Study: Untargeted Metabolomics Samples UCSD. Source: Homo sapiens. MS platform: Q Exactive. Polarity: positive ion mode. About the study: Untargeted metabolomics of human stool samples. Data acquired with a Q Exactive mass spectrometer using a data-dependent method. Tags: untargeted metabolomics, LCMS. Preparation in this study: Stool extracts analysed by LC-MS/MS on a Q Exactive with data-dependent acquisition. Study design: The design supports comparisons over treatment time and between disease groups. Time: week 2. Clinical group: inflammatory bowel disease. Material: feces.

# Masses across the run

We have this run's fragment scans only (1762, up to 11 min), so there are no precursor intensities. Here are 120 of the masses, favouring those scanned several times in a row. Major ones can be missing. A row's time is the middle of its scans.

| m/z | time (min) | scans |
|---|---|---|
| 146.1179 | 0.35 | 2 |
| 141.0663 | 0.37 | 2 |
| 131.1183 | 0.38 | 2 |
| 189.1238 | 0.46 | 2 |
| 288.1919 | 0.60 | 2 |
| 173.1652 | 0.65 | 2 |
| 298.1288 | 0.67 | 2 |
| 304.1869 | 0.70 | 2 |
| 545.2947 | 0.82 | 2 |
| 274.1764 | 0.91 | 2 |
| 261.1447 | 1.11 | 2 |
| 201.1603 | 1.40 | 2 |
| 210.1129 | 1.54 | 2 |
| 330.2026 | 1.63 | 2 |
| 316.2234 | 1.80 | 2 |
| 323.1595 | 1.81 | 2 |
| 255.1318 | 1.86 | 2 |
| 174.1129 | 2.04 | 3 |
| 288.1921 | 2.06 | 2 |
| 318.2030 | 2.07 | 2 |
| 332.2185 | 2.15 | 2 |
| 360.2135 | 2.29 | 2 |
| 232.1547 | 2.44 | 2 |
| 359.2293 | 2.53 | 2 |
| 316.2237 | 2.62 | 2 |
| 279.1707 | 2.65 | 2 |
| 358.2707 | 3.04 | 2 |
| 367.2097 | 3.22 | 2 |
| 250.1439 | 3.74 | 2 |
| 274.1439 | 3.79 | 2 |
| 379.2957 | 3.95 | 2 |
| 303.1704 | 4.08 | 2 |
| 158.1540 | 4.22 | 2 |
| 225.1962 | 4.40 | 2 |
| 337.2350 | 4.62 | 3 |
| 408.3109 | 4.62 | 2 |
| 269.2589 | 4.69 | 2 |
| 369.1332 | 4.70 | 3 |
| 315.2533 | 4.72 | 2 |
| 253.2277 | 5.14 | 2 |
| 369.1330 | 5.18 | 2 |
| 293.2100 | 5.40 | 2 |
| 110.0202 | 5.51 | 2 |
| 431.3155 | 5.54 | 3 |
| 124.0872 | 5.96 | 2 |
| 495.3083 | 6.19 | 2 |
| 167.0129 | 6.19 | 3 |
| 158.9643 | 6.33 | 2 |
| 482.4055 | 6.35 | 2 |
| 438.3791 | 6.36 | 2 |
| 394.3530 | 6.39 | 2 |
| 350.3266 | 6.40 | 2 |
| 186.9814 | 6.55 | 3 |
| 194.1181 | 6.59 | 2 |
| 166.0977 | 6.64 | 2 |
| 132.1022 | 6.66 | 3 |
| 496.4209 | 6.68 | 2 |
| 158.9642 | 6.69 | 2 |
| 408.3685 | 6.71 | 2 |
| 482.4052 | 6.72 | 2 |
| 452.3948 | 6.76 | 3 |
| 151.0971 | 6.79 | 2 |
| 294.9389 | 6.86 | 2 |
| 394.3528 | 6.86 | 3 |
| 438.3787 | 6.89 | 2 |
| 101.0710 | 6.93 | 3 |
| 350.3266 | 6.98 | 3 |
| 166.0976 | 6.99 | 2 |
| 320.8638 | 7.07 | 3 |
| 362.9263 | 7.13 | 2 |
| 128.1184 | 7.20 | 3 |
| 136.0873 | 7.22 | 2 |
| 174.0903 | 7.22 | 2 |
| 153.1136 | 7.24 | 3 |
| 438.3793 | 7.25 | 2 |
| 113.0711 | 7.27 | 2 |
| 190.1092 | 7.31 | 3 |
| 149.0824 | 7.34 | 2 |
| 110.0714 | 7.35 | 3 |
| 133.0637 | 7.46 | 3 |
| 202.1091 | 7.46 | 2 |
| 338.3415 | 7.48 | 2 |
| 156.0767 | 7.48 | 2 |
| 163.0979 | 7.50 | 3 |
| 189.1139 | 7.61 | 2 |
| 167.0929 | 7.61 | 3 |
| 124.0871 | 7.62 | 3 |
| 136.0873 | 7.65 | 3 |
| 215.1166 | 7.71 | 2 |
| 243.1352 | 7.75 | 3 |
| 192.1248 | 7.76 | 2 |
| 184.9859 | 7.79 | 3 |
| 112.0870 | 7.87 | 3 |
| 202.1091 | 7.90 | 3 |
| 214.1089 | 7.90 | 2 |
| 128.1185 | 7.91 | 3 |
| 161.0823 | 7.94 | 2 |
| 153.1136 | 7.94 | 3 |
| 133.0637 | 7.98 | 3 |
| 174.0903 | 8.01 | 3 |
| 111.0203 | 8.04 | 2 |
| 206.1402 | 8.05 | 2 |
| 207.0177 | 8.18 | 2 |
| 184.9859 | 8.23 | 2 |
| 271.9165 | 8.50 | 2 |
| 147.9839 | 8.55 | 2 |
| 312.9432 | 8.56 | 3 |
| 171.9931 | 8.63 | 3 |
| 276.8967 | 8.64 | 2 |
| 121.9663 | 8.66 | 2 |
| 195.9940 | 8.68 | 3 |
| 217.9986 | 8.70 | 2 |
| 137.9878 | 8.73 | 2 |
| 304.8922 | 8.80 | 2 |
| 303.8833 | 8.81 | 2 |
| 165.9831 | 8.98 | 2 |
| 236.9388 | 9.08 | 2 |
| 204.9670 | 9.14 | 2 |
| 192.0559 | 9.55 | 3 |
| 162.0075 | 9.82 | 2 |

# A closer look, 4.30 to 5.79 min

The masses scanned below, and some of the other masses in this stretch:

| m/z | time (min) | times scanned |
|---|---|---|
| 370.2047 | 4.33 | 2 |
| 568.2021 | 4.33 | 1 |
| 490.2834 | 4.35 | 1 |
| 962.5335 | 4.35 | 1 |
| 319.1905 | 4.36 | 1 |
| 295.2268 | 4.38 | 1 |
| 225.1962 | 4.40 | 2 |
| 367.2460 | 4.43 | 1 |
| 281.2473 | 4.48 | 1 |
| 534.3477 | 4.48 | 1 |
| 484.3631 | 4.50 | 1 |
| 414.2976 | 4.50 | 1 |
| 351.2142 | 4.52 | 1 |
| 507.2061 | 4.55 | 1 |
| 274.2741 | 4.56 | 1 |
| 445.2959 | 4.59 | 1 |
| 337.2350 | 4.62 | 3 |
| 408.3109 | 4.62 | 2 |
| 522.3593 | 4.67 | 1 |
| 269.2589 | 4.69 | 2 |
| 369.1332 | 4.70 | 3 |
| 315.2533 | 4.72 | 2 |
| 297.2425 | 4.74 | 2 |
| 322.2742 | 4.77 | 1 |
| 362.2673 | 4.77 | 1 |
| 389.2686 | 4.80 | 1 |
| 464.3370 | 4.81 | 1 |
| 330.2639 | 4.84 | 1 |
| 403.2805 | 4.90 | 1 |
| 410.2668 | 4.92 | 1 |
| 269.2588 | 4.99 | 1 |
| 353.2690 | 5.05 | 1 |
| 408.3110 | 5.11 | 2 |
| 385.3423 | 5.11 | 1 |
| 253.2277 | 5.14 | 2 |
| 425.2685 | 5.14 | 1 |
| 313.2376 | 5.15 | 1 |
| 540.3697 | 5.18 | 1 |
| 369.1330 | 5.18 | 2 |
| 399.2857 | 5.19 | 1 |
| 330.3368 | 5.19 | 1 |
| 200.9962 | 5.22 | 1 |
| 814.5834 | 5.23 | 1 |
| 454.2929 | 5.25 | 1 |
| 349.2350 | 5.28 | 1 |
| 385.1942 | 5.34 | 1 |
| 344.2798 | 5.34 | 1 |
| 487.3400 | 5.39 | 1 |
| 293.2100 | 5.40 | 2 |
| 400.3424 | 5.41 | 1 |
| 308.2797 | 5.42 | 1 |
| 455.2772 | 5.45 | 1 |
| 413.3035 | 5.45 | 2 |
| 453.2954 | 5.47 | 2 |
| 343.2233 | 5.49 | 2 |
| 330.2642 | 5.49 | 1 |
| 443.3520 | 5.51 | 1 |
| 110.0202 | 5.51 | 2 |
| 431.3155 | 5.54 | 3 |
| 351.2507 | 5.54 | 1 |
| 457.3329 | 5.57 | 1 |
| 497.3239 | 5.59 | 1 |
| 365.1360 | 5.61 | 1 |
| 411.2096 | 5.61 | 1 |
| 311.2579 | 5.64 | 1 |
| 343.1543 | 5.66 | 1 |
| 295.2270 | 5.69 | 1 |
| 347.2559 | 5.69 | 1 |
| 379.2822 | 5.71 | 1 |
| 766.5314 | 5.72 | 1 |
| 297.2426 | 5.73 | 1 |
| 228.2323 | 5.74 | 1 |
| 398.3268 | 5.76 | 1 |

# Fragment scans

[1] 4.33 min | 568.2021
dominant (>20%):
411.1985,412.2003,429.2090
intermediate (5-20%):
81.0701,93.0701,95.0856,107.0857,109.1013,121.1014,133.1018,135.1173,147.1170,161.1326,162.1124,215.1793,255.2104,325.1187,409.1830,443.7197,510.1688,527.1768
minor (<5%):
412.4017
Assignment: Fragments with one fitting formula: 162.1124 C7H16NO3+, 161.1326 C12H17+, 147.1170 C11H15+, 135.1173 C10H15+, 133.1018 C10H13+, 121.1014 C9H13+, 109.1013 C8H13+, 107.0857 C8H11+, 95.0856 C7H11+, 93.0701 C7H9+, 81.0701 C6H9+. Formula: undetermined. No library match.

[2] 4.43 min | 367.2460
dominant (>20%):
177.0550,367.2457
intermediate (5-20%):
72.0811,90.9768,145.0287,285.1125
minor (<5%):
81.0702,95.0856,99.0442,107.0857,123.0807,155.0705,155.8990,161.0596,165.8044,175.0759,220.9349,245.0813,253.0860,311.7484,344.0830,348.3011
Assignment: Tentative composition C19H36NaO5+. This ion alone may not settle the call.

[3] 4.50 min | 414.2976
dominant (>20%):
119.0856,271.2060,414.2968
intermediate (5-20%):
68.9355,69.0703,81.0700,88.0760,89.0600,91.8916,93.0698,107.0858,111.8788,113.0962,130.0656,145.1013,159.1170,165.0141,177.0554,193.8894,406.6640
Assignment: Tentatively CC(CCC(N)=O)C1CCC2C3CCC4CC(O)CCC4(C)C3CC(O)C12C or a related isomer (C24H41NO3, [M+Na]+). This ion alone may not settle the call.
Assigned peaks:
  414.2968 C24H41NNaO3+ precursor
  271.2060 C19H27O+
  177.0554 C10H9O3+
  159.1170 C12H15+
  145.1013 C11H13+
  130.0656 C9H8N+
  119.0856 C9H11+
  113.0962 C7H13O+
  107.0858 C8H11+
  93.0698 C7H9+
  88.0760 C4H10NO+
  81.0700 C6H9+
  69.0703 C5H9+

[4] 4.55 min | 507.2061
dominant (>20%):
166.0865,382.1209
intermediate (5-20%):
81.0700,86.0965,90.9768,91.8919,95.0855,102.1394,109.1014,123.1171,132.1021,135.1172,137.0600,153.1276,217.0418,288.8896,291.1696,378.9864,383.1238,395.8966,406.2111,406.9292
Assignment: Fragments with one fitting formula: 153.1276 C10H17O+, 137.0600 C8H9O2+, 135.1172 C10H15+, 132.1021 C6H14NO2+, 123.1171 C9H15+, 109.1014 C8H13+, 95.0855 C7H11+, 86.0965 C5H12N+, 81.0700 C6H9+. Formula: undetermined. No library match.

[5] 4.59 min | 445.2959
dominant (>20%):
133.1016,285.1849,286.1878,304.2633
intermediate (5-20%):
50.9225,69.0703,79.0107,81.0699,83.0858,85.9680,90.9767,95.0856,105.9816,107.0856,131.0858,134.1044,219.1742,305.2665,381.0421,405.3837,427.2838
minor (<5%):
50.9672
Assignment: Tentative composition C27H41O5+.
Assigned peaks:
  427.2838 C27H39O4+ (loss of H2O)
  285.1849 C19H25O2+
  219.1742 C15H23O+
  133.1016 C10H13+
  131.0858 C10H11+
  107.0856 C8H11+
  95.0856 C7H11+
  83.0858 C6H11+
  81.0699 C6H9+
  69.0703 C5H9+

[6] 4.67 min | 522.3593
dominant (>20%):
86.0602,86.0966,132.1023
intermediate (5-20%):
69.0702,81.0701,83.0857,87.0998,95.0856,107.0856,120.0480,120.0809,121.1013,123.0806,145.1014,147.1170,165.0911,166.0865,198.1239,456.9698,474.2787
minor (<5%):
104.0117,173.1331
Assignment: Fragments with one fitting formula: 147.1170 C11H15+, 145.1014 C11H13+, 132.1023 C6H14NO2+, 123.0806 C8H11O+, 121.1013 C9H13+, 120.0809 C8H10N+, 107.0856 C8H11+, 95.0856 C7H11+, 86.0966 C5H12N+, 86.0602 C4H8NO+, 83.0857 C6H11+, 81.0701 C6H9+, 69.0702 C5H9+. Formula candidates: C33H48NO4+, score 0.32. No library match.

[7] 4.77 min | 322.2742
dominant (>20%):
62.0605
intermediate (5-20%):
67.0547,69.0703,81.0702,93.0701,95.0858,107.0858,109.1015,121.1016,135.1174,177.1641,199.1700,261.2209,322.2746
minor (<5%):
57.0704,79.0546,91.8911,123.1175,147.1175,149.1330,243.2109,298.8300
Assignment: A weak lead: NAE 18:3, C20H35NO2, [M+H]+.
Assigned peaks:
  322.2746 C20H36NO2+ precursor
  261.2209 C18H29O+ (loss of C2H7NO)
  199.1700 C12H23O2+
  177.1641 C13H21+
  149.1330 C11H17+
  135.1174 C10H15+
  121.1016 C9H13+
  109.1015 C8H13+
  107.0858 C8H11+
  95.0858 C7H11+
  93.0701 C7H9+
  81.0702 C6H9+
  79.0546 C6H7+
  69.0703 C5H9+
  67.0547 C5H7+
  62.0605 C2H8NO+

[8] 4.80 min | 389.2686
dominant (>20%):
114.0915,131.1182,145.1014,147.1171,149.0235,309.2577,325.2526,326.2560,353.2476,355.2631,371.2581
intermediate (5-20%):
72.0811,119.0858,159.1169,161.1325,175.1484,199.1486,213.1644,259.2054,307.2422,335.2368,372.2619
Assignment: Ion C24H37O4+, likely [M+H]+ of C24H36O4; structure open.
Structure candidates for C24H36O4 [M+H]+, most likely first:
  3,12-Diketocholanic acid, CC(CCC(=O)O)C1CCC2C3CCC4CC(=O)CCC4(C)C3CC(=O)C12C: 0.43
  3,6-Diketocholanic acid, CC(CCC(=O)O)C1CCC2C3CC(=O)C4CC(=O)CCC4(C)C3CCC12C: 0.03
  3beta-Hydroxy-19-oxochol-5-en-24-oic Acid, CC(CCC(=O)O)C1CCC2C3CC=C4CC(O)CCC4(C=O)C3CCC12C: 0.03
  none of these: 0.51
Assigned peaks:
  371.2581 C24H35O3+ (loss of H2O)
  353.2476 C24H33O2+ (loss of 2 H2O)
  335.2368 C24H31O+ (loss of 3 H2O)
  325.2526 C23H33O+ (loss of CH2O2 + H2O)
  309.2577 C23H33+ (loss of CH4O4)
  307.2422 C23H31+
  259.2054 C18H27O+
  213.1644 C16H21+
  199.1486 C15H19+
  175.1484 C13H19+
  161.1325 C12H17+
  159.1169 C12H15+
  149.0235 C8H5O3+
  147.1171 C11H15+
  145.1014 C11H13+
  119.0858 C9H11+

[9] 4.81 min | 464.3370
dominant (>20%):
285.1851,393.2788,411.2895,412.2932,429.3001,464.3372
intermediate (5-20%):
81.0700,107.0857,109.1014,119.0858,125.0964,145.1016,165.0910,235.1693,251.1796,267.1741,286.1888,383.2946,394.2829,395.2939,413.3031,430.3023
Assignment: Ion C27H46NO5+, likely [M+NH4]+ of C27H42O5; structure open.
Assigned peaks:
  464.3372 C27H46NO5+ precursor
  429.3001 C27H41O4+ (loss of H2O + NH3)
  411.2895 C27H39O3+ (loss of 2 H2O + NH3)
  393.2788 C27H37O2+
  383.2946 C26H39O2+
  251.1796 C19H23+
  235.1693 C15H23O2+
  165.0910 C10H13O2+
  145.1016 C11H13+
  125.0964 C8H13O+
  119.0858 C9H11+
  109.1014 C8H13+
  107.0857 C8H11+
  81.0700 C6H9+

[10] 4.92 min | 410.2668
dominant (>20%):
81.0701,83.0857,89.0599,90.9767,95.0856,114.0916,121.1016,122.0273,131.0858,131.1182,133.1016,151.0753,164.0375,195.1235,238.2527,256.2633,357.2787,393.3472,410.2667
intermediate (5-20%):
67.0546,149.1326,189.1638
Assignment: Likely the lipid LPE O-14:1 (C19H40NO6P, [M+H]+). A better scan would help confirm this.
Assigned peaks:
  410.2667 C19H41NO6P+ precursor
  256.2633 C16H34NO+
  238.2527 C16H32N+
  189.1638 C14H21+
  151.0753 C9H11O2+
  149.1326 C11H17+
  133.1016 C10H13+
  131.0858 C10H11+
  121.1016 C9H13+
  114.0916 C6H12NO+
  95.0856 C7H11+
  89.0599 C4H9O2+
  83.0857 C6H11+
  81.0701 C6H9+
  67.0546 C5H7+

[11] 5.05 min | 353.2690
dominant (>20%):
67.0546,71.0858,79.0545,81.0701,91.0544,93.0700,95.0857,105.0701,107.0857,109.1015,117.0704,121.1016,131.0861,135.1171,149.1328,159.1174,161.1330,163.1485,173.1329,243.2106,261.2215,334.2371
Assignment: A weak lead: MG 18:3, C21H36O4, [M+H]+.
Assigned peaks:
  261.2215 C18H29O+ (loss of C3H8O3)
  243.2106 C18H27+
  173.1329 C13H17+
  163.1485 C12H19+
  161.1330 C12H17+
  159.1174 C12H15+
  149.1328 C11H17+
  135.1171 C10H15+
  131.0861 C10H11+
  121.1016 C9H13+
  117.0704 C9H9+
  109.1015 C8H13+
  107.0857 C8H11+
  105.0701 C8H9+
  95.0857 C7H11+
  93.0700 C7H9+
  91.0544 C7H7+
  81.0701 C6H9+
  79.0545 C6H7+
  71.0858 C5H11+
  67.0546 C5H7+

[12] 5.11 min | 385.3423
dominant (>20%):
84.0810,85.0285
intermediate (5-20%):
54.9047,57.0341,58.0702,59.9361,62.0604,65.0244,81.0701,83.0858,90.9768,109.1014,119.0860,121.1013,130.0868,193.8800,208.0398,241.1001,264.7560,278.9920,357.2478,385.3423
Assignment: Tentative composition C22H45N2O3+.
Assigned peaks:
  385.3423 C22H45N2O3+ precursor
  130.0868 C6H12NO2+
  121.1013 C9H13+
  119.0860 C9H11+
  109.1014 C8H13+
  85.0285 C4H5O2+
  84.0810 C5H10N+
  83.0858 C6H11+
  81.0701 C6H9+
  65.0244 CH5O3+
  62.0604 C2H8NO+
  57.0341 C3H5O+

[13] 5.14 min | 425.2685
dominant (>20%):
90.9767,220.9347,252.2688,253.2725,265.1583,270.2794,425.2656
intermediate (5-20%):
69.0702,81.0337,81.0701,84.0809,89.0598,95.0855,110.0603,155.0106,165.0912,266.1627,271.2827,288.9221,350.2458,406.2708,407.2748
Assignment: Fragments with one fitting formula: 110.0603 C6H8NO+, 95.0855 C7H11+, 89.0598 C4H9O2+, 84.0809 C5H10N+, 81.0701 C6H9+, 81.0337 C5H5O+, 69.0702 C5H9+. Formula: undetermined. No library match.

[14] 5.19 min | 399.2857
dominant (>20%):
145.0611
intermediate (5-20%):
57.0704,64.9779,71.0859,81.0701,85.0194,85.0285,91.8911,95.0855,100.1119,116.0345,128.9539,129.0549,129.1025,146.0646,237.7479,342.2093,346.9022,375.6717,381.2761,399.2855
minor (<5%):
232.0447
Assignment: Tentative composition C21H39N2O5+. A better scan would help confirm this.
Assigned peaks:
  399.2855 C21H39N2O5+ precursor
  381.2761 C21H37N2O4+ (loss of H2O)
  145.0611 C5H9N2O3+
  129.1025 C6H13N2O+
  129.0549 C6H9O3+
  116.0345 C4H6NO3+
  100.1119 C6H14N+
  95.0855 C7H11+
  85.0285 C4H5O2+
  81.0701 C6H9+
  71.0859 C5H11+
  57.0704 C4H9+

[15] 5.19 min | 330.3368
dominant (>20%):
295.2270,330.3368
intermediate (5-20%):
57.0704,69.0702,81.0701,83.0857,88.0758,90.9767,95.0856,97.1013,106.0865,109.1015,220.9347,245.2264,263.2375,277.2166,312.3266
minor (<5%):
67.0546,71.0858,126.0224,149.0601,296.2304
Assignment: Ion formula C20H44NO2+; adduct and structure open.

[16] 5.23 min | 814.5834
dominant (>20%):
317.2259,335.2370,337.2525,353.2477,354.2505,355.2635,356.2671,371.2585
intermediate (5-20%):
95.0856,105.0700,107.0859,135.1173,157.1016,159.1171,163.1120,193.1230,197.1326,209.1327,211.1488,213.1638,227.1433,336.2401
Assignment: Fragments with one fitting formula: 163.1120 C11H15O+, 159.1171 C12H15+, 157.1016 C12H13+, 135.1173 C10H15+, 107.0859 C8H11+, 105.0700 C8H9+, 95.0856 C7H11+. Formula: undetermined. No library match.

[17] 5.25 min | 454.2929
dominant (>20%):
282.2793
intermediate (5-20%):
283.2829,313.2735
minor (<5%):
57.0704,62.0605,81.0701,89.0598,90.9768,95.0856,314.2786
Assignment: Likely the lipid LPE 16:0 (C21H44NO7P, [M+H]+).
Assigned peaks:
  313.2735 C19H37O3+
  282.2793 C18H36NO+
  62.0605 C2H8NO+

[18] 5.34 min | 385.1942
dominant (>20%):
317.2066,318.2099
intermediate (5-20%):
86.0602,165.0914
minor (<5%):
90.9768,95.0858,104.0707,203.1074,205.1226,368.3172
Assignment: Fragments with one fitting formula: 165.0914 C10H13O2+, 86.0602 C4H8NO+. Formula: undetermined. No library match.

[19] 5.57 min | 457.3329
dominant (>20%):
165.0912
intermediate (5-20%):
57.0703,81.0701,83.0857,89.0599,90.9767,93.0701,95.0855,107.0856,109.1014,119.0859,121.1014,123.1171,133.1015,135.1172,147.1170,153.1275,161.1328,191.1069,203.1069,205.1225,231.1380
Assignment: Ion C29H45O4+, likely [M+H]+ of C29H44O4; structure open.
Structure candidates for C29H44O4 [M+H]+, most likely first:
  CC(=CCCC(C)=CCCC1(C)CCc2c(C)c(O)c(C)c(C)c2O1)CCC=C(CO)CO: 0.15
  CC(=CCCC1(C)CCc2c(C)c(O)c(C)c(C)c2O1)CCC=C(C)CCCC(C)C(=O)O (in silico): 0.05
  none of these: 0.80
Assigned peaks:
  231.1380 C15H19O2+
  205.1225 C13H17O2+
  203.1069 C13H15O2+
  191.1069 C12H15O2+
  165.0912 C10H13O2+
  161.1328 C12H17+
  153.1275 C10H17O+
  147.1170 C11H15+
  135.1172 C10H15+
  133.1015 C10H13+
  123.1171 C9H15+
  121.1014 C9H13+
  119.0859 C9H11+
  109.1014 C8H13+
  107.0856 C8H11+
  95.0855 C7H11+
  93.0701 C7H9+
  83.0857 C6H11+
  81.0701 C6H9+
  57.0703 C4H9+

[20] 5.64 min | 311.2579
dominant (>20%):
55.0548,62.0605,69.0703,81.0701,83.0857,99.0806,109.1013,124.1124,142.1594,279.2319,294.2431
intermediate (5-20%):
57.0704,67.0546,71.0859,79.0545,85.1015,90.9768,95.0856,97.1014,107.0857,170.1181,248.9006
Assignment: Ion formula C19H35O3+; adduct and structure open.
Assigned peaks:
  279.2319 C18H31O2+ (loss of CH4O)
  109.1013 C8H13+
  107.0857 C8H11+
  99.0806 C6H11O+
  97.1014 C7H13+
  95.0856 C7H11+
  85.1015 C6H13+
  83.0857 C6H11+
  81.0701 C6H9+
  79.0545 C6H7+
  71.0859 C5H11+
  69.0703 C5H9+
  67.0546 C5H7+
  57.0704 C4H9+
  55.0548 C4H7+

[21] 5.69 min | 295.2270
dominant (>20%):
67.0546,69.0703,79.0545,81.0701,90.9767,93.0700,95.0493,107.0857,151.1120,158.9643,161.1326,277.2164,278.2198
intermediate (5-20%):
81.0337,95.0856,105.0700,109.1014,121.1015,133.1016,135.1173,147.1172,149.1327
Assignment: Ion C18H31O3+, likely [M+H]+ of C18H30O3; structure open.
Assigned peaks:
  277.2164 C18H29O2+ (loss of H2O)
  161.1326 C12H17+
  151.1120 C10H15O+
  149.1327 C11H17+
  147.1172 C11H15+
  135.1173 C10H15+
  133.1016 C10H13+
  121.1015 C9H13+
  109.1014 C8H13+
  107.0857 C8H11+
  105.0700 C8H9+
  95.0856 C7H11+
  95.0493 C6H7O+
  93.0700 C7H9+
  81.0701 C6H9+
  81.0337 C5H5O+
  79.0545 C6H7+
  69.0703 C5H9+
  67.0546 C5H7+

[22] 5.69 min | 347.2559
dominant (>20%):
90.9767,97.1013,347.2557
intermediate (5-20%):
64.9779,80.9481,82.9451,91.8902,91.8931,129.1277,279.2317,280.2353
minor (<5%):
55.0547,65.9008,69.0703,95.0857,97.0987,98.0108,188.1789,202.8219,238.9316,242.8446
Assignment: Ion formula C20H36NaO3+; adduct and structure open. This ion alone may not settle the call.

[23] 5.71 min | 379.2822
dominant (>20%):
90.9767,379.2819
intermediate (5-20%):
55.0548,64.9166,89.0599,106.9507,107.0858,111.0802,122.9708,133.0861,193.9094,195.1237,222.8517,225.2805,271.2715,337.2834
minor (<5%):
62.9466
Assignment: Fragments with one fitting formula: 133.0861 C6H13O3+, 107.0858 C8H11+, 89.0599 C4H9O2+, 55.0548 C4H7+. Formula: undetermined. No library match.

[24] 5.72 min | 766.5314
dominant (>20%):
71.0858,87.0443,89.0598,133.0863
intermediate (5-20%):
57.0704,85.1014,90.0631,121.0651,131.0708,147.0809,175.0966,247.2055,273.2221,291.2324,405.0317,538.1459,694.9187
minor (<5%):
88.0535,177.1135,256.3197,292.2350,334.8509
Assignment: Tentatively CCCCCCCCCc1ccc(OCCOCCOCCOCCOCCOCCOCCOCCOCCOCCOCCOCCO)cc1 or a related isomer (C39H72O13, [M+NH4]+). Likely class: Phenol ethers.
Structure candidates for C39H72O13 [M+NH4]+, most likely first:
  CCCCCCCCCc1ccc(OCCOCCOCCOCCOCCOCCOCCOCCOCCOCCOCCOCCO)cc1: 0.34
  CCCCCCC(C)(C)c1ccc(OCCOCCOCCOCCOCCOCCOCCOCCOCCOCCOCCOCCO)cc1: 0.10
  CCC(C)CCC(CC)c1ccc(OCCOCCOCCOCCOCCOCCOCCOCCOCCOCCOCCOCCO)cc1: 0.06
  CCCCC(CCCC)c1ccc(OCCOCCOCCOCCOCCOCCOCCOCCOCCOCCOCCOCCO)cc1: 0.03
  none of these: 0.47
Assigned peaks:
  291.2324 C19H31O2+
  273.2221 C19H29O+
  247.2055 C17H27O+
  175.0966 C8H15O4+
  147.0809 C10H11O+
  133.0863 C6H13O3+
  131.0708 C6H11O3+
  121.0651 C8H9O+
  89.0598 C4H9O2+
  87.0443 C4H7O2+
  85.1014 C6H13+
  71.0858 C5H11+
  57.0704 C4H9+

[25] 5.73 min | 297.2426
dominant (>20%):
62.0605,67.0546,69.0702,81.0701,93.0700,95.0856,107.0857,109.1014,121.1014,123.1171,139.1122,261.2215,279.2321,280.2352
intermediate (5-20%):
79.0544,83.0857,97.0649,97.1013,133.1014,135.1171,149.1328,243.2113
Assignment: A weak lead: FA 18:1;O2, C18H34O4, [M+H-H2O]+.
Assigned peaks:
  279.2321 C18H31O2+ (loss of H2O)
  261.2215 C18H29O+ (loss of 2 H2O)
  243.2113 C18H27+ (loss of 3 H2O)
  149.1328 C11H17+
  139.1122 C9H15O+
  135.1171 C10H15+
  133.1014 C10H13+
  123.1171 C9H15+
  121.1014 C9H13+
  109.1014 C8H13+
  107.0857 C8H11+
  97.1013 C7H13+
  97.0649 C6H9O+
  95.0856 C7H11+
  93.0700 C7H9+
  83.0857 C6H11+
  81.0701 C6H9+
  79.0544 C6H7+
  69.0702 C5H9+
  67.0546 C5H7+

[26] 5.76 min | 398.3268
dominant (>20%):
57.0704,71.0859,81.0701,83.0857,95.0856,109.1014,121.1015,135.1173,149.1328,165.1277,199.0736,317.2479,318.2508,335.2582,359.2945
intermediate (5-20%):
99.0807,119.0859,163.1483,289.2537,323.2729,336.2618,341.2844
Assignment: Ion C23H44NO4+, likely [M+NH4]+ of C23H40O4; structure open.
Assigned peaks:
  335.2582 C21H35O3+
  317.2479 C21H33O2+
  289.2537 C20H33O+
  165.1277 C11H17O+
  163.1483 C12H19+
  149.1328 C11H17+
  135.1173 C10H15+
  121.1015 C9H13+
  119.0859 C9H11+
  109.1014 C8H13+
  99.0807 C6H11O+
  95.0856 C7H11+
  83.0857 C6H11+
  81.0701 C6H9+
  71.0859 C5H11+
  57.0704 C4H9+

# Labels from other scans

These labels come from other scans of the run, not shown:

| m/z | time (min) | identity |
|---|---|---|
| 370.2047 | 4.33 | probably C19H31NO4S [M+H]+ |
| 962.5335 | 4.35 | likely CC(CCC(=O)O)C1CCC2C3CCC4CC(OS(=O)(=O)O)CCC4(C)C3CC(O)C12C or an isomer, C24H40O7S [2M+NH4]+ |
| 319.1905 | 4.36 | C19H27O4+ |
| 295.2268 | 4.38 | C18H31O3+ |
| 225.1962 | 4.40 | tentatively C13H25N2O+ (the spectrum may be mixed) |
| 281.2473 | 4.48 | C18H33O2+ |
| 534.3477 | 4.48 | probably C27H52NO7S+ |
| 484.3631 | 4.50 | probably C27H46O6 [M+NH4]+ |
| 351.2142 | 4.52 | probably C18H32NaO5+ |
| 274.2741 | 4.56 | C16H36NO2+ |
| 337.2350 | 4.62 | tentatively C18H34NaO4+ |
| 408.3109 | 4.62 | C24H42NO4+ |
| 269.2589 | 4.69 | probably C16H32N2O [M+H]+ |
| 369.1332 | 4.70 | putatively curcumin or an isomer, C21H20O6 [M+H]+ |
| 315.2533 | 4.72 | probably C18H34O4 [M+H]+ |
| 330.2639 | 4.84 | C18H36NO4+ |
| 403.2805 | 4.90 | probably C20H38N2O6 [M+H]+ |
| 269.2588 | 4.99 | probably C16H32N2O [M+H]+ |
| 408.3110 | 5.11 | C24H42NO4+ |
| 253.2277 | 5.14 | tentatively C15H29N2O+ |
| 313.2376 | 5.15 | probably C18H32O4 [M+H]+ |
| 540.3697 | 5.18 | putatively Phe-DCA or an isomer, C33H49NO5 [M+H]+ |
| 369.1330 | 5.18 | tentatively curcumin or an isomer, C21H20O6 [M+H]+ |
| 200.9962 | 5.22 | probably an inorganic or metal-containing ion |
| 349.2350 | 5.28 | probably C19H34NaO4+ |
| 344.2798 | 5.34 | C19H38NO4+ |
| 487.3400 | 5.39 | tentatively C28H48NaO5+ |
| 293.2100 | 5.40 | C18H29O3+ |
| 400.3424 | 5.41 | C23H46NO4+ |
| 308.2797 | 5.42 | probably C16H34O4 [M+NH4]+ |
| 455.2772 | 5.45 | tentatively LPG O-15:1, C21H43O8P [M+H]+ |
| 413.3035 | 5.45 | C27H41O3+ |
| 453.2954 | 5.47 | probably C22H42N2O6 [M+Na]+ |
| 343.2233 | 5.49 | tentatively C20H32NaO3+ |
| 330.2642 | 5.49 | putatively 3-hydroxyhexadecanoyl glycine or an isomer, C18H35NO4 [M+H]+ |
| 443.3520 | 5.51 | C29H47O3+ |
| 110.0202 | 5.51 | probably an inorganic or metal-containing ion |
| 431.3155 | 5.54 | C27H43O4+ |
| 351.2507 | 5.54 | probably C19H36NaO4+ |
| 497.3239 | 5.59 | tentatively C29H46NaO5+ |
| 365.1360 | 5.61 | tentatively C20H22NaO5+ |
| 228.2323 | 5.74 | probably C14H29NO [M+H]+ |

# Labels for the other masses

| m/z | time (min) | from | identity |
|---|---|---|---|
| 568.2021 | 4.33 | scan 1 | not assigned |
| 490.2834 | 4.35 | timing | probably [M+NH4]+ of the molecule that gives 962.5335 (C24H40O7S) |
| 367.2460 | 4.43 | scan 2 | tentatively C19H36NaO5+ |
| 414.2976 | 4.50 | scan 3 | tentatively CC(CCC(N)=O)C1CCC2C3CCC4CC(O)CCC4(C)C3CC(O)C12C or an isomer, C24H41NO3 [M+Na]+ |
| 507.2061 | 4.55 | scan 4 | not assigned |
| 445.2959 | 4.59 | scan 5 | tentatively C27H41O5+ |
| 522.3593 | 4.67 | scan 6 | not assigned |
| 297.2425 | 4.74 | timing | probably [M+H-H2O]+ of the molecule that gives 315.2533 (C18H34O4) |
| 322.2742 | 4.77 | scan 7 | tentatively NAE 18:3, C20H35NO2 [M+H]+ |
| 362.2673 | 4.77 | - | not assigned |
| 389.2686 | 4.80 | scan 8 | probably C24H36O4 [M+H]+ |
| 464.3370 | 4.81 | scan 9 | probably C27H42O5 [M+NH4]+ |
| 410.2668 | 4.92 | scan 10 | likely LPE O-14:1, C19H40NO6P [M+H]+ |
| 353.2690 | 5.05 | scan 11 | tentatively MG 18:3, C21H36O4 [M+H]+ |
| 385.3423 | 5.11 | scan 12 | tentatively C22H45N2O3+ |
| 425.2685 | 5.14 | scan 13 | not assigned |
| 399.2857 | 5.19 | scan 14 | tentatively C21H39N2O5+ |
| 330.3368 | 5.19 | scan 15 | probably C20H44NO2+ |
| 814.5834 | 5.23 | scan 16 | not assigned |
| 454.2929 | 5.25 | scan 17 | likely LPE 16:0, C21H44NO7P [M+H]+ |
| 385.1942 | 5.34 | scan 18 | not assigned |
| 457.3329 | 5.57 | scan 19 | probably C29H44O4 [M+H]+ |
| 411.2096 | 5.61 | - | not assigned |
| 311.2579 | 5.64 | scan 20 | C19H35O3+ |
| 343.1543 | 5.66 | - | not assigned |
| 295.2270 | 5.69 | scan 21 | probably C18H30O3 [M+H]+ |
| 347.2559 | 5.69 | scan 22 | probably C20H36NaO3+ |
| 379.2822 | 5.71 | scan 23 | not assigned |
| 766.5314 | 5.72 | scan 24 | tentatively CCCCCCCCCc1ccc(OCCOCCOCCOCCOCCOCCOCCOCCOCCOCCOCCOCCO)cc1 or an isomer, C39H72O13 [M+NH4]+, usually a lab contaminant |
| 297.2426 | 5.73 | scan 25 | tentatively FA 18:1;O2, C18H34O4 [M+H-H2O]+ |
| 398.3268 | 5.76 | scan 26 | probably C23H40O4 [M+NH4]+ |

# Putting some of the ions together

- At 4.35 min, 2 masses probably come from one molecule, likely CC(CCC(=O)O)C1CCC2C3CCC4CC(OS(=O)(=O)O)CCC4(C)C3CC(O)C12C or an isomer (C24H40O7S): 962.5335 [2M+NH4]+ and 490.2834 [M+NH4]+.
- At 4.72 min, 2 masses probably come from one molecule, C18H34O4: 315.2533 [M+H]+ and 297.2425 [M+H-H2O]+.